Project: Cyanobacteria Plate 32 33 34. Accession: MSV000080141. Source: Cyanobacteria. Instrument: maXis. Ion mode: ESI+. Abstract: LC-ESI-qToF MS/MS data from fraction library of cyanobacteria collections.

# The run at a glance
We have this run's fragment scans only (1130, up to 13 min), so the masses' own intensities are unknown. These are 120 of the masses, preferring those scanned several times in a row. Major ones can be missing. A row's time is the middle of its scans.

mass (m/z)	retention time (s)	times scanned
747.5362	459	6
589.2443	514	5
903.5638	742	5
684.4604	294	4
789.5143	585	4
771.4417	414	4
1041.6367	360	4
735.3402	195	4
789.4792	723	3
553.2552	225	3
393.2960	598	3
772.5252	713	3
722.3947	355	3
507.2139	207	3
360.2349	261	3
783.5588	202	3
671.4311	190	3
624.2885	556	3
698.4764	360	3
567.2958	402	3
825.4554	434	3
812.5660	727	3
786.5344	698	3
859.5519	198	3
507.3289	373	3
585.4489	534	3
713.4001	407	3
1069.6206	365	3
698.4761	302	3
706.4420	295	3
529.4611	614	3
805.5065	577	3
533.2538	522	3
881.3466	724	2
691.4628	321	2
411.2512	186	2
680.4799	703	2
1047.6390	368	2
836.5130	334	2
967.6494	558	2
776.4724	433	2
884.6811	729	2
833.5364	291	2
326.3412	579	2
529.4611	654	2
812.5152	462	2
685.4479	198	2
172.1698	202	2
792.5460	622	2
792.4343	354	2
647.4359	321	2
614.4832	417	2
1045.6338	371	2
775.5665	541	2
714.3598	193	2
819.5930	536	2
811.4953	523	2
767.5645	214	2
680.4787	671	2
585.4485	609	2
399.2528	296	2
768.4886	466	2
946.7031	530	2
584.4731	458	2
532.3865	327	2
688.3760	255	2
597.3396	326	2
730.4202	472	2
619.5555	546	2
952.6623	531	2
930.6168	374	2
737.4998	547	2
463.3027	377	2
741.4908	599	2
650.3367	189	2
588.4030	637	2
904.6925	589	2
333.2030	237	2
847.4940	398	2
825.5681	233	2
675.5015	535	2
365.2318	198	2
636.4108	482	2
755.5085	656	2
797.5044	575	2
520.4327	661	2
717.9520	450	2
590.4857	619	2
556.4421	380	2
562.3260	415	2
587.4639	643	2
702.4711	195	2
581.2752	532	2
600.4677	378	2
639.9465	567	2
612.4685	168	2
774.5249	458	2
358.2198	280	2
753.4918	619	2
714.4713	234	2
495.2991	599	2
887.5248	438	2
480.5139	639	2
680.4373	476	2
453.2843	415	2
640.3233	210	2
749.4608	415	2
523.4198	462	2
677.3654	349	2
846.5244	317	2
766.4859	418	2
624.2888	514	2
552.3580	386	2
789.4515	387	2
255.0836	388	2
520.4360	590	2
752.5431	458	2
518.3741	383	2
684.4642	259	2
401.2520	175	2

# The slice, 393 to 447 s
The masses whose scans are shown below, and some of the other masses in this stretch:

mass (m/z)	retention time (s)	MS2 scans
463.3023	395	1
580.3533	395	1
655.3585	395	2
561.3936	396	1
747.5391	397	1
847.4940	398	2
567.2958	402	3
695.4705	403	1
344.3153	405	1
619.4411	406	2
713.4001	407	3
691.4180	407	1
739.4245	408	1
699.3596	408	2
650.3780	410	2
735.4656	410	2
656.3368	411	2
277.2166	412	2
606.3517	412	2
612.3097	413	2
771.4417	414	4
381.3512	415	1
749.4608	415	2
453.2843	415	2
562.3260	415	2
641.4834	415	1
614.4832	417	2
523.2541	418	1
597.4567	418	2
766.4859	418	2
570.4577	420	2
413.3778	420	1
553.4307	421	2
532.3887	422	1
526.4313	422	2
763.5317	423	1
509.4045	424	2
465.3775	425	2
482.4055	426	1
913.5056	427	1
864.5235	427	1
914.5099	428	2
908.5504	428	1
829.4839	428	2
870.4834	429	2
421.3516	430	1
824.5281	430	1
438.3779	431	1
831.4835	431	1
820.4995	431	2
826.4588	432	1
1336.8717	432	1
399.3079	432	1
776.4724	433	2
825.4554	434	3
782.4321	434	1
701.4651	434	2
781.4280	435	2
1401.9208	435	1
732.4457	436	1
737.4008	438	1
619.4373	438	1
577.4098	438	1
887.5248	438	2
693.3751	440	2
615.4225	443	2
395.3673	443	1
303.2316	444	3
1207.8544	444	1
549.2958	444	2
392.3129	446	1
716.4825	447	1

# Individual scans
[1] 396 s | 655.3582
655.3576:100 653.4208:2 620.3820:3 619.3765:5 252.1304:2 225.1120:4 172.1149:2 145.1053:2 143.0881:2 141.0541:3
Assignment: No annotation.

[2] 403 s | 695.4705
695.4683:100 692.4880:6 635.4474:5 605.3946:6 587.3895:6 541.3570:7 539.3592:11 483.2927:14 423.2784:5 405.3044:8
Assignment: Mass differences fit C2H4O2 to 635.4474.

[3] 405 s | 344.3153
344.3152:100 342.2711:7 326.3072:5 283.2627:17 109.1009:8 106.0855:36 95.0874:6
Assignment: [M+H]+ of C20H41NO3; probably N,N-bis(2-hydroxyethyl)hexadecanamide, CCCCCCCCCCCCCCCC(=O)N(CCO)CCO or a near isomer. Estimated probability 0.73. Likely class: Fatty Acyls.
Fragment ions: m/z 106.0855 C4H12NO2+; m/z 109.1009 C8H13+; m/z 283.2627 C18H35O2+ (loss of C2H7NO); m/z 326.3072 C20H40NO2+ (loss of H2O); m/z 344.3152 C20H42NO3+ (precursor)

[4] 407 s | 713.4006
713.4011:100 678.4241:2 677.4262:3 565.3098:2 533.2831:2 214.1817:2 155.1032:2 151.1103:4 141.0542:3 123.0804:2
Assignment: Mass differences fit HCl to 677.4262.

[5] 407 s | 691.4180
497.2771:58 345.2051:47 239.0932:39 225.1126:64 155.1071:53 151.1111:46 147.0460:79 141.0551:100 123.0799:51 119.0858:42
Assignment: By mass alone: 155.1071 C9H15O2+, 141.0551 C7H9O3+, 119.0858 C9H11+.

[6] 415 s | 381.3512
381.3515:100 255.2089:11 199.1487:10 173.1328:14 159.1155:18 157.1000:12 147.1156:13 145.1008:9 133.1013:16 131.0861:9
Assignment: Tentative composition C28H45+. A better scan would help confirm this. Estimated probability 0.80.
Fragment ions: m/z 131.0861 C10H11+; m/z 133.1013 C10H13+; m/z 145.1008 C11H13+; m/z 157.1000 C12H13+; m/z 173.1328 C13H17+; m/z 199.1487 C15H19+ (loss of C13H26); m/z 255.2089 C19H27+ (loss of C9H18); m/z 381.3515 C28H45+ (precursor)

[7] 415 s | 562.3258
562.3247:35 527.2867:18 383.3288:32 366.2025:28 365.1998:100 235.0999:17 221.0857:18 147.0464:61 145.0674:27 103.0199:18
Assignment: Mass differences fit H2O + NH3 to 527.2867.

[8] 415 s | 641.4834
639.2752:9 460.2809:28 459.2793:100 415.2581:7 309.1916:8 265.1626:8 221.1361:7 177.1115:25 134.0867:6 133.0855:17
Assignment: C33H69O11+; most likely C33H68O11 as [M+H]+. No structure assigned. Estimated probability 0.93. Likely class: Organooxygen compounds.
Structure candidates for C33H68O11 [M+H]+, most likely first: 0.24 CCCCCCCCCCCC(C)OCCOCCOCCOCCOCCOCCOCCOCCOCCOCCO; 0.04 C13-Alcohol-10-ethoxylate, CCCCCCCCCCCCCOCCOCCOCCOCCOCCOCCOCCOCCOCCOCCO; 0.72 none of these
Fragment ions: m/z 133.0855 C6H13O3+; m/z 177.1115 C8H17O4+; m/z 265.1626 C12H25O6+; m/z 309.1916 C14H29O7+; m/z 459.2793 C20H43O11+ (loss of C13H26)

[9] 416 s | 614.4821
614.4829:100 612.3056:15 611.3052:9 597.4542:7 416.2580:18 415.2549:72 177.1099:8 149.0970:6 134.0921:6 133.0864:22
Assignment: C31H68NO10+; most likely C31H64O10 as [M+NH4]+. No structure assigned. A better scan would help confirm this. Estimated probability 0.79.
Structure candidates for C31H64O10 [M+NH4]+, most likely first: 0.04 CCCCCCCCCCCCCOCCOCCOCCOCCOCCOCCOCCOCCOCCO; 0.04 CCCCCCCC(CCCCC)OCCOCCOCCOCCOCCOCCOCCOCCOCCO; 0.03 CCCCCCCCCCCC(C)OCCOCCOCCOCCOCCOCCOCCOCCOCCO (in silico); 0.89 none of these
Fragment ions: m/z 133.0864 C6H13O3+; m/z 149.0970 C10H13O+; m/z 415.2549 C18H39O10+ (loss of C13H29N); m/z 597.4542 C31H65O10+ (loss of NH3); m/z 614.4829 C31H68NO10+ (precursor)

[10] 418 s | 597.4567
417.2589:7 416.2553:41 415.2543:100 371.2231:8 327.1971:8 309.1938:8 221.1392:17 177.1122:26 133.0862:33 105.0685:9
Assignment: Elutes with scan 9, and together they fit one molecule, C31H64O10, as [M+NH4]+ there and [M+H]+ here. The ion is then C31H65O10+.
Structure candidates for C31H64O10 [M+H]+, most likely first: 0.07 CCCCCCCCCCCC(C)OCCOCCOCCOCCOCCOCCOCCOCCOCCO (in silico); 0.06 CCCCCCCCCCCCCOCCOCCOCCOCCOCCOCCOCCOCCOCCO; 0.04 CCCCCCCC(CCCCC)OCCOCCOCCOCCOCCOCCOCCOCCOCCO; 0.83 none of these
Fragment ions: m/z 133.0862 C6H13O3+; m/z 177.1122 C8H17O4+; m/z 221.1392 C10H21O5+; m/z 415.2543 C18H39O10+ (loss of C13H26)

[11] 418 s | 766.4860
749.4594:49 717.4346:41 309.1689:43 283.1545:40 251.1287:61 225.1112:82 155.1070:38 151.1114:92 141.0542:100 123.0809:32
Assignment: Mass differences fit NH3 to 749.4594. By mass alone: 155.1070 C9H15O2+, 123.0809 C8H11O+.

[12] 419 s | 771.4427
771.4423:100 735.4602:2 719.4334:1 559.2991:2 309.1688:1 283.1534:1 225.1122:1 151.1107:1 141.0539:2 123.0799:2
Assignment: Unknown.

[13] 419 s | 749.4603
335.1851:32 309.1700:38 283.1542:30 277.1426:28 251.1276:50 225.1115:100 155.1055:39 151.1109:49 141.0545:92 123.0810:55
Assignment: By mass alone: 123.0810 C8H11O+. Formula candidates: C40H65N2O11+ 0.08.

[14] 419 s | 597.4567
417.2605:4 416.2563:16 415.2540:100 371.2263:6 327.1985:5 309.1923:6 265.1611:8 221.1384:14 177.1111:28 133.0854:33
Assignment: Comes out with scan 9, and the two masses fit one molecule, C31H64O10, as [M+NH4]+ there and [M+H]+ here. So this ion is probably C31H65O10+.
Structure candidates for C31H64O10 [M+H]+, most likely first: 0.07 CCCCCCCCCCCC(C)OCCOCCOCCOCCOCCOCCOCCOCCOCCO (in silico); 0.06 CCCCCCCCCCCCCOCCOCCOCCOCCOCCOCCOCCOCCOCCO; 0.04 CCCCCCCC(CCCCC)OCCOCCOCCOCCOCCOCCOCCOCCOCCO; 0.83 none of these
Fragment ions: m/z 133.0854 C6H13O3+; m/z 177.1111 C8H17O4+; m/z 221.1384 C10H21O5+; m/z 309.1923 C14H29O7+; m/z 371.2263 C16H35O9+; m/z 415.2540 C18H39O10+ (loss of C13H26)

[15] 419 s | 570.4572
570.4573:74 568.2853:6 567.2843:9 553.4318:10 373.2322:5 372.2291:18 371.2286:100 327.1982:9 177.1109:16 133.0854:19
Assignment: C29H64NO9+; most likely C29H60O9 as [M+NH4]+. No structure assigned. A better scan would help confirm this. Estimated probability 0.87.
Structure candidates for C29H60O9 [M+NH4]+, most likely first: 0.19 CCCCCCCCCCCC(C)OCCOCCOCCOCCOCCOCCOCCOCCO; 0.05 CCCCCCCCCCCCCOCCOCCOCCOCCOCCOCCOCCOCCO; 0.76 none of these
Fragment ions: m/z 133.0854 C6H13O3+; m/z 177.1109 C8H17O4+; m/z 371.2286 C16H35O9+ (loss of C13H29N); m/z 553.4318 C29H61O9+ (loss of NH3); m/z 570.4573 C29H64NO9+ (precursor)

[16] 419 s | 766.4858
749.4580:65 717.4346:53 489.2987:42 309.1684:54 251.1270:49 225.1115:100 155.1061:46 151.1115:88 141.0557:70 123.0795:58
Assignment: Mass differences fit NH3 to 749.4580.

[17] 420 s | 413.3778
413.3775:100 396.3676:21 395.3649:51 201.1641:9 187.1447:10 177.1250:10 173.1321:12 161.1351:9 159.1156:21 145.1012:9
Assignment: Composition C29H49O+; not identified further. Estimated probability 0.99.
Fragment ions: m/z 145.1012 C11H13+; m/z 159.1156 C12H15+; m/z 173.1321 C13H17+; m/z 201.1641 C15H21+; m/z 395.3649 C29H47+ (loss of H2O); m/z 413.3775 C29H49O+ (precursor)

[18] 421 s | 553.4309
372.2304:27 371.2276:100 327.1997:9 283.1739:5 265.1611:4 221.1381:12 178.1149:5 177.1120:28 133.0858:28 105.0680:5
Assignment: Elutes with scan 15, and the two masses fit one molecule, C29H60O9, as [M+NH4]+ there and [M+H]+ here. So this ion is probably C29H61O9+.
Structure candidates for C29H60O9 [M+H]+, most likely first: 0.22 CCCCCCCCCCCC(C)OCCOCCOCCOCCOCCOCCOCCOCCO; 0.78 none of these
Fragment ions: m/z 133.0858 C6H13O3+; m/z 177.1120 C8H17O4+; m/z 221.1381 C10H21O5+; m/z 283.1739 C12H27O7+; m/z 327.1997 C14H31O8+; m/z 371.2276 C16H35O9+ (loss of C13H26)

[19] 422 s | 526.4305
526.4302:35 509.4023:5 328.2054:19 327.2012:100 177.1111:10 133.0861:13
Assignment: C27H60NO8+; most likely C27H56O8 as [M+NH4]+. No structure assigned. Estimated probability 0.78.
Structure candidates for C27H56O8 [M+NH4]+, most likely first: 0.07 CCCCCCCCCCCC(C)OCCOCCOCCOCCOCCOCCOCCO (in silico); 0.03 CCCCC(CCCC)(CCCC)OCCOCCOCCOCCOCCOCCOCCO; 0.03 CCCCCCC(CCCCCC)OCCOCCOCCOCCOCCOCCOCCO (in silico); 0.03 CCCCCCCCCCC(CC)OCCOCCOCCOCCOCCOCCOCCO (in silico); 0.84 none of these
Fragment ions: m/z 327.2012 C14H31O8+ (loss of C13H29N); m/z 509.4023 C27H57O8+ (loss of NH3); m/z 526.4302 C27H60NO8+ (precursor)

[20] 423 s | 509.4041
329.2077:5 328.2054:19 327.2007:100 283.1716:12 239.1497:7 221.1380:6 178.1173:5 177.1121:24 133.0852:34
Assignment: Appears at about the same time as scan 19, and together they fit one molecule, C27H56O8, as [M+NH4]+ there and [M+H]+ here. The ion is then C27H57O8+.
Structure candidates for C27H56O8 [M+H]+, most likely first: 0.10 CCCCC(CCCC)(CCCC)OCCOCCOCCOCCOCCOCCOCCO; 0.08 CCCCCCCCCCCC(C)OCCOCCOCCOCCOCCOCCOCCO (in silico); 0.06 CCCCCCCC(CCCCC)OCCOCCOCCOCCOCCOCCOCCO; 0.76 none of these
Fragment ions: m/z 239.1497 C10H23O6+; m/z 327.2007 C14H31O8+ (loss of C13H26)

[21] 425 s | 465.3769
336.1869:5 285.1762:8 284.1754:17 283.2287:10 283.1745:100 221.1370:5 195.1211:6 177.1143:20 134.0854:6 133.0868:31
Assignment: By mass alone: 133.0868 C6H13O3+. Possible markers: 133.0868 (polyethylene glycol unit). Formula candidates: C25H53O7+ 0.08.

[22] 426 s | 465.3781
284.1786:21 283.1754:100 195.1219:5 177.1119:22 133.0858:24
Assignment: C25H53O7+; most likely C25H52O7 as [M+H]+. No structure assigned. Estimated probability 0.98. Likely class: Organooxygen compounds.
Structure candidates for C25H52O7 [M+H]+, most likely first: 0.08 CCCCCCCCCCCCCOCCOCCOCCOCCOCCOCCO; 0.04 CCCCCCCCC(CCCC)OCCOCCOCCOCCOCCOCCO; 0.04 CCCCCCCC(CCCCC)OCCOCCOCCOCCOCCOCCO; 0.03 CCCCCCCCCCCC(C)OCCOCCOCCOCCOCCOCCO (in silico); 0.81 none of these
Fragment ions: m/z 195.1219 C8H19O5+; m/z 283.1754 C12H27O7+ (loss of C13H26)

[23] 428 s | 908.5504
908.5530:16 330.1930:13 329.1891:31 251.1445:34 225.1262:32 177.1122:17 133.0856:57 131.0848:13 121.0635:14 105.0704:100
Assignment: By mass alone: 131.0848 C10H11+, 105.0704 C8H9+.

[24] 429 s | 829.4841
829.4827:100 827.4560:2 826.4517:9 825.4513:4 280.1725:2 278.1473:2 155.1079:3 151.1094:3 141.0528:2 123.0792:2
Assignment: Unknown.

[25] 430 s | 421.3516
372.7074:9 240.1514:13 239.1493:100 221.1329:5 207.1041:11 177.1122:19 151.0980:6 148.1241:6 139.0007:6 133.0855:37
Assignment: C23H49O6+; most likely C23H48O6 as [M+H]+. No structure assigned. Estimated probability 0.88. Likely class: Organooxygen compounds.
Structure candidates for C23H48O6 [M+H]+, most likely first: 0.08 CCCCCCCCCCCC(C)OCCOCCOCCOCCOCCO (in silico); 0.07 2-[2-[2-[2-(2-tridecoxyethoxy)ethoxy]ethoxy]ethoxy]ethanol, CCCCCCCCCCCCCOCCOCCOCCOCCOCCO; 0.04 CCCCCCCCCC(CCC)OCCOCCOCCOCCOCCO; 0.81 none of these
Fragment ions: m/z 239.1493 C10H23O6+ (loss of C13H26)

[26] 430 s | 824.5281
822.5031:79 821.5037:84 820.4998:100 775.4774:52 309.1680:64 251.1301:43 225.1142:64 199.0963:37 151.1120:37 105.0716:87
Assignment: No confident match or formula.

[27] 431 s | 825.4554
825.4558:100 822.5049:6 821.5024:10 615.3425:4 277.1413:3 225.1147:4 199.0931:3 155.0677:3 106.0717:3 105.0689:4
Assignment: Unassigned.

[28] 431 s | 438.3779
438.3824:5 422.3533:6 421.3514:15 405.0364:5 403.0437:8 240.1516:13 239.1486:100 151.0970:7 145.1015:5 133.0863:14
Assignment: Comes out with scan 25, and the two masses fit one molecule, C23H48O6, as [M+H]+ there and [M+NH4]+ here. So this ion is probably C23H52NO6+.
Structure candidates for C23H48O6 [M+NH4]+, most likely first: 0.16 2-[2-[2-[2-(2-tridecoxyethoxy)ethoxy]ethoxy]ethoxy]ethanol, CCCCCCCCCCCCCOCCOCCOCCOCCOCCO; 0.12 CCCCCCCCCCCC(C)OCCOCCOCCOCCOCCO (in silico); 0.72 none of these
Fragment ions: m/z 145.1015 C11H13+; m/z 151.0970 C6H15O4+; m/z 239.1486 C10H23O6+ (loss of C13H29N); m/z 421.3514 C23H49O6+ (loss of NH3); m/z 438.3824 C23H52NO6+ (precursor)

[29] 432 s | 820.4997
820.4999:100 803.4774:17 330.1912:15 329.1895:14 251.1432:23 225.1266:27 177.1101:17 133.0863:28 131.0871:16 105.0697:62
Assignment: By mass alone: 133.0863 C6H13O3+, 105.0697 C8H9+. Possible markers: 133.0863 (polyethylene glycol unit).

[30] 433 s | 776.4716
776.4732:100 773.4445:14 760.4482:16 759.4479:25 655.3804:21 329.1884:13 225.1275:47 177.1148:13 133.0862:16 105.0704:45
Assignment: By mass alone: 133.0862 C6H13O3+, 105.0704 C8H9+. Possible markers: 133.0862 (polyethylene glycol unit).

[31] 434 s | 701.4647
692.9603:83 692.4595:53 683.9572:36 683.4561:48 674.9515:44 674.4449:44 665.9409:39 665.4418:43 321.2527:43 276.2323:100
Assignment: Mass differences fit H2O to 683.4561, 2 H2O to 665.4418.

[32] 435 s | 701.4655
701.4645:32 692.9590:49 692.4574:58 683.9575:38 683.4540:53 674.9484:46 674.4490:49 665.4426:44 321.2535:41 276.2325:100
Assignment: Mass differences fit H2O to 683.4540, 2 H2O to 665.4426.

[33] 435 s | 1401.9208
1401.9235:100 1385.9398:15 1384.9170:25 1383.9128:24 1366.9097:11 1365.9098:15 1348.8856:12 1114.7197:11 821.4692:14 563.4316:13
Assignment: Mass differences fit H2O to 1383.9128.

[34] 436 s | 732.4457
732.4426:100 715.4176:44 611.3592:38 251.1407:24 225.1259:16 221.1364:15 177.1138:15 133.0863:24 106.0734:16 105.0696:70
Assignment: Mass differences fit NH3 to 715.4176. By mass alone: 133.0863 C6H13O3+, 105.0696 C8H9+. Possible markers: 133.0863 (polyethylene glycol unit).

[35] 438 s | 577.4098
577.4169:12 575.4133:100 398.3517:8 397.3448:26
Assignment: Tentative composition C34H57O7+. A better scan would help confirm this. Some main peaks are unassigned, so the spectrum may be mixed.

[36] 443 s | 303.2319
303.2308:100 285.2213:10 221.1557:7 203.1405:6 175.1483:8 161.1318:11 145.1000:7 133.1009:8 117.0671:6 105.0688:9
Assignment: Composition C20H31O2+; not identified further.

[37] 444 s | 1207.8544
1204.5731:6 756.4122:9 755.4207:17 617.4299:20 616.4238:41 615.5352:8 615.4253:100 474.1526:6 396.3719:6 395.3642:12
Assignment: Tentative composition C70H120NaO14+. Some main peaks are unassigned, so the spectrum may be mixed.

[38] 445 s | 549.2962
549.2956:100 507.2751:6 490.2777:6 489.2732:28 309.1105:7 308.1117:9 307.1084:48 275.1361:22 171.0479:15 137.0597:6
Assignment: Mass differences fit C2H4O2 to 489.2732.

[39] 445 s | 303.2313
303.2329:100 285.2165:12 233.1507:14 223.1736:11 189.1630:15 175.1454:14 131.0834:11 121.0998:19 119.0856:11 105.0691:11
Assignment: Composition C20H31O2+; not identified further.

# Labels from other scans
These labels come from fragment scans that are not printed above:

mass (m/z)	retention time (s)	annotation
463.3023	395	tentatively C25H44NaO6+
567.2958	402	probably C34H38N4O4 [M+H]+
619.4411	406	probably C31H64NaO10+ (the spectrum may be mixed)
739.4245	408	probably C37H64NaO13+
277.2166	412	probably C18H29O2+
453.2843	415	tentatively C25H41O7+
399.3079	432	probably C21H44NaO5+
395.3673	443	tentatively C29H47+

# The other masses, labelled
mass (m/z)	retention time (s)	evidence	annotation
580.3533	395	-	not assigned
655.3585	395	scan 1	not assigned
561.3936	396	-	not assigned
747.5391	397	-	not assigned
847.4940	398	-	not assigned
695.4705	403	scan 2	not assigned
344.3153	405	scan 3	likely N,N-bis(2-hydroxyethyl)hexadecanamide or an isomer, C20H41NO3 [M+H]+, usually a lab contaminant
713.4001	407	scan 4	not assigned
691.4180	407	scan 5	not assigned
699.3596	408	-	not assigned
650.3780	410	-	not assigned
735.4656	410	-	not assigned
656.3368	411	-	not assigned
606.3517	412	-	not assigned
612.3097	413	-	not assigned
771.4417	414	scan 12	not assigned
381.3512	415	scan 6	tentatively C28H45+
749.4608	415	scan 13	not assigned
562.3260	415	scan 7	not assigned
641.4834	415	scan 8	probably C33H68O11 [M+H]+, in a PEG-type series, so probably a contaminant
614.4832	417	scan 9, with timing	probably [M+NH4]+ of the molecule that gives 597.4567 (C31H64O10), in a PEG-type series, so probably a contaminant
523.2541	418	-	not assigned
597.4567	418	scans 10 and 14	probably C31H64O10 [M+H]+, in a PEG-type series, so probably a contaminant
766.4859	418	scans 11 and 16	not assigned
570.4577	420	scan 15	probably C29H60O9 [M+NH4]+, in a PEG-type series, so probably a contaminant
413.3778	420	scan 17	C29H49O+
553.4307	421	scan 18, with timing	probably [M+H]+ of the molecule that gives 570.4577 (C29H60O9), in a PEG-type series, so probably a contaminant
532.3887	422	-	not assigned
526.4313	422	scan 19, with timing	probably [M+NH4]+ of the molecule that gives 509.4045 (C27H56O8), in a PEG-type series, so probably a contaminant
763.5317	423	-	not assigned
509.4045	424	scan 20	probably C27H56O8 [M+H]+, in a PEG-type series, so probably a contaminant
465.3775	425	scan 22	probably C25H52O7 [M+H]+, in a PEG-type series, so probably a contaminant
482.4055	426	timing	probably [M+NH4]+ of the molecule that gives 465.3775 (C25H52O7), in a PEG-type series, so probably a contaminant
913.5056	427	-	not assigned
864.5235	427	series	probably an ethoxylated polymer, one of a series with steps of C2H4O
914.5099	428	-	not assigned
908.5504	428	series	probably an ethoxylated polymer, one of a series with steps of C2H4O
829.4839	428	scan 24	not assigned
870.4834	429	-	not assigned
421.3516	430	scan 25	probably C23H48O6 [M+H]+, in a PEG-type series, so probably a contaminant
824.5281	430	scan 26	not assigned
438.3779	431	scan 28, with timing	probably [M+NH4]+ of the molecule that gives 421.3516 (C23H48O6), in a PEG-type series, so probably a contaminant
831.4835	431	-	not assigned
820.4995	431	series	probably an ethoxylated polymer, one of a series with steps of C2H4O
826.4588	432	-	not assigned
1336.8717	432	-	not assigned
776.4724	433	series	probably an ethoxylated polymer, one of a series with steps of C2H4O
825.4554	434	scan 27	not assigned
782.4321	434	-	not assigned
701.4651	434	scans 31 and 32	not assigned
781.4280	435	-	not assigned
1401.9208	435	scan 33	not assigned
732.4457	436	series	probably an ethoxylated polymer, one of a series with steps of C2H4O
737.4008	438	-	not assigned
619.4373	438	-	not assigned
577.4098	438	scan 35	tentatively C34H57O7+ (the spectrum may be mixed)
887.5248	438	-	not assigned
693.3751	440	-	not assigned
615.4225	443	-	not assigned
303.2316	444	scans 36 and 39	probably C20H31O2+
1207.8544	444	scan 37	tentatively C70H120NaO14+ (the spectrum may be mixed)
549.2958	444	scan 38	not assigned
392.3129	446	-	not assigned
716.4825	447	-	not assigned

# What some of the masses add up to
- At 418 s, 2 masses probably come from one molecule, C31H64O10, in a PEG-type series, so probably a contaminant: 597.4567 [M+H]+ and 614.4832 [M+NH4]+.
- At 420 s, 2 masses probably come from one molecule, C29H60O9, in a PEG-type series, so probably a contaminant: 570.4577 [M+NH4]+ and 553.4307 [M+H]+.
- At 424 s, 2 masses probably come from one molecule, C27H56O8, in a PEG-type series, so probably a contaminant: 509.4045 [M+H]+ and 526.4313 [M+NH4]+.
- At 425 s, 2 masses probably come from one molecule, C25H52O7, in a PEG-type series, so probably a contaminant: 465.3775 [M+H]+ and 482.4055 [M+NH4]+.
- At 430 s, 2 masses probably come from one molecule, C23H48O6, in a PEG-type series, so probably a contaminant: 421.3516 [M+H]+ and 438.3779 [M+NH4]+.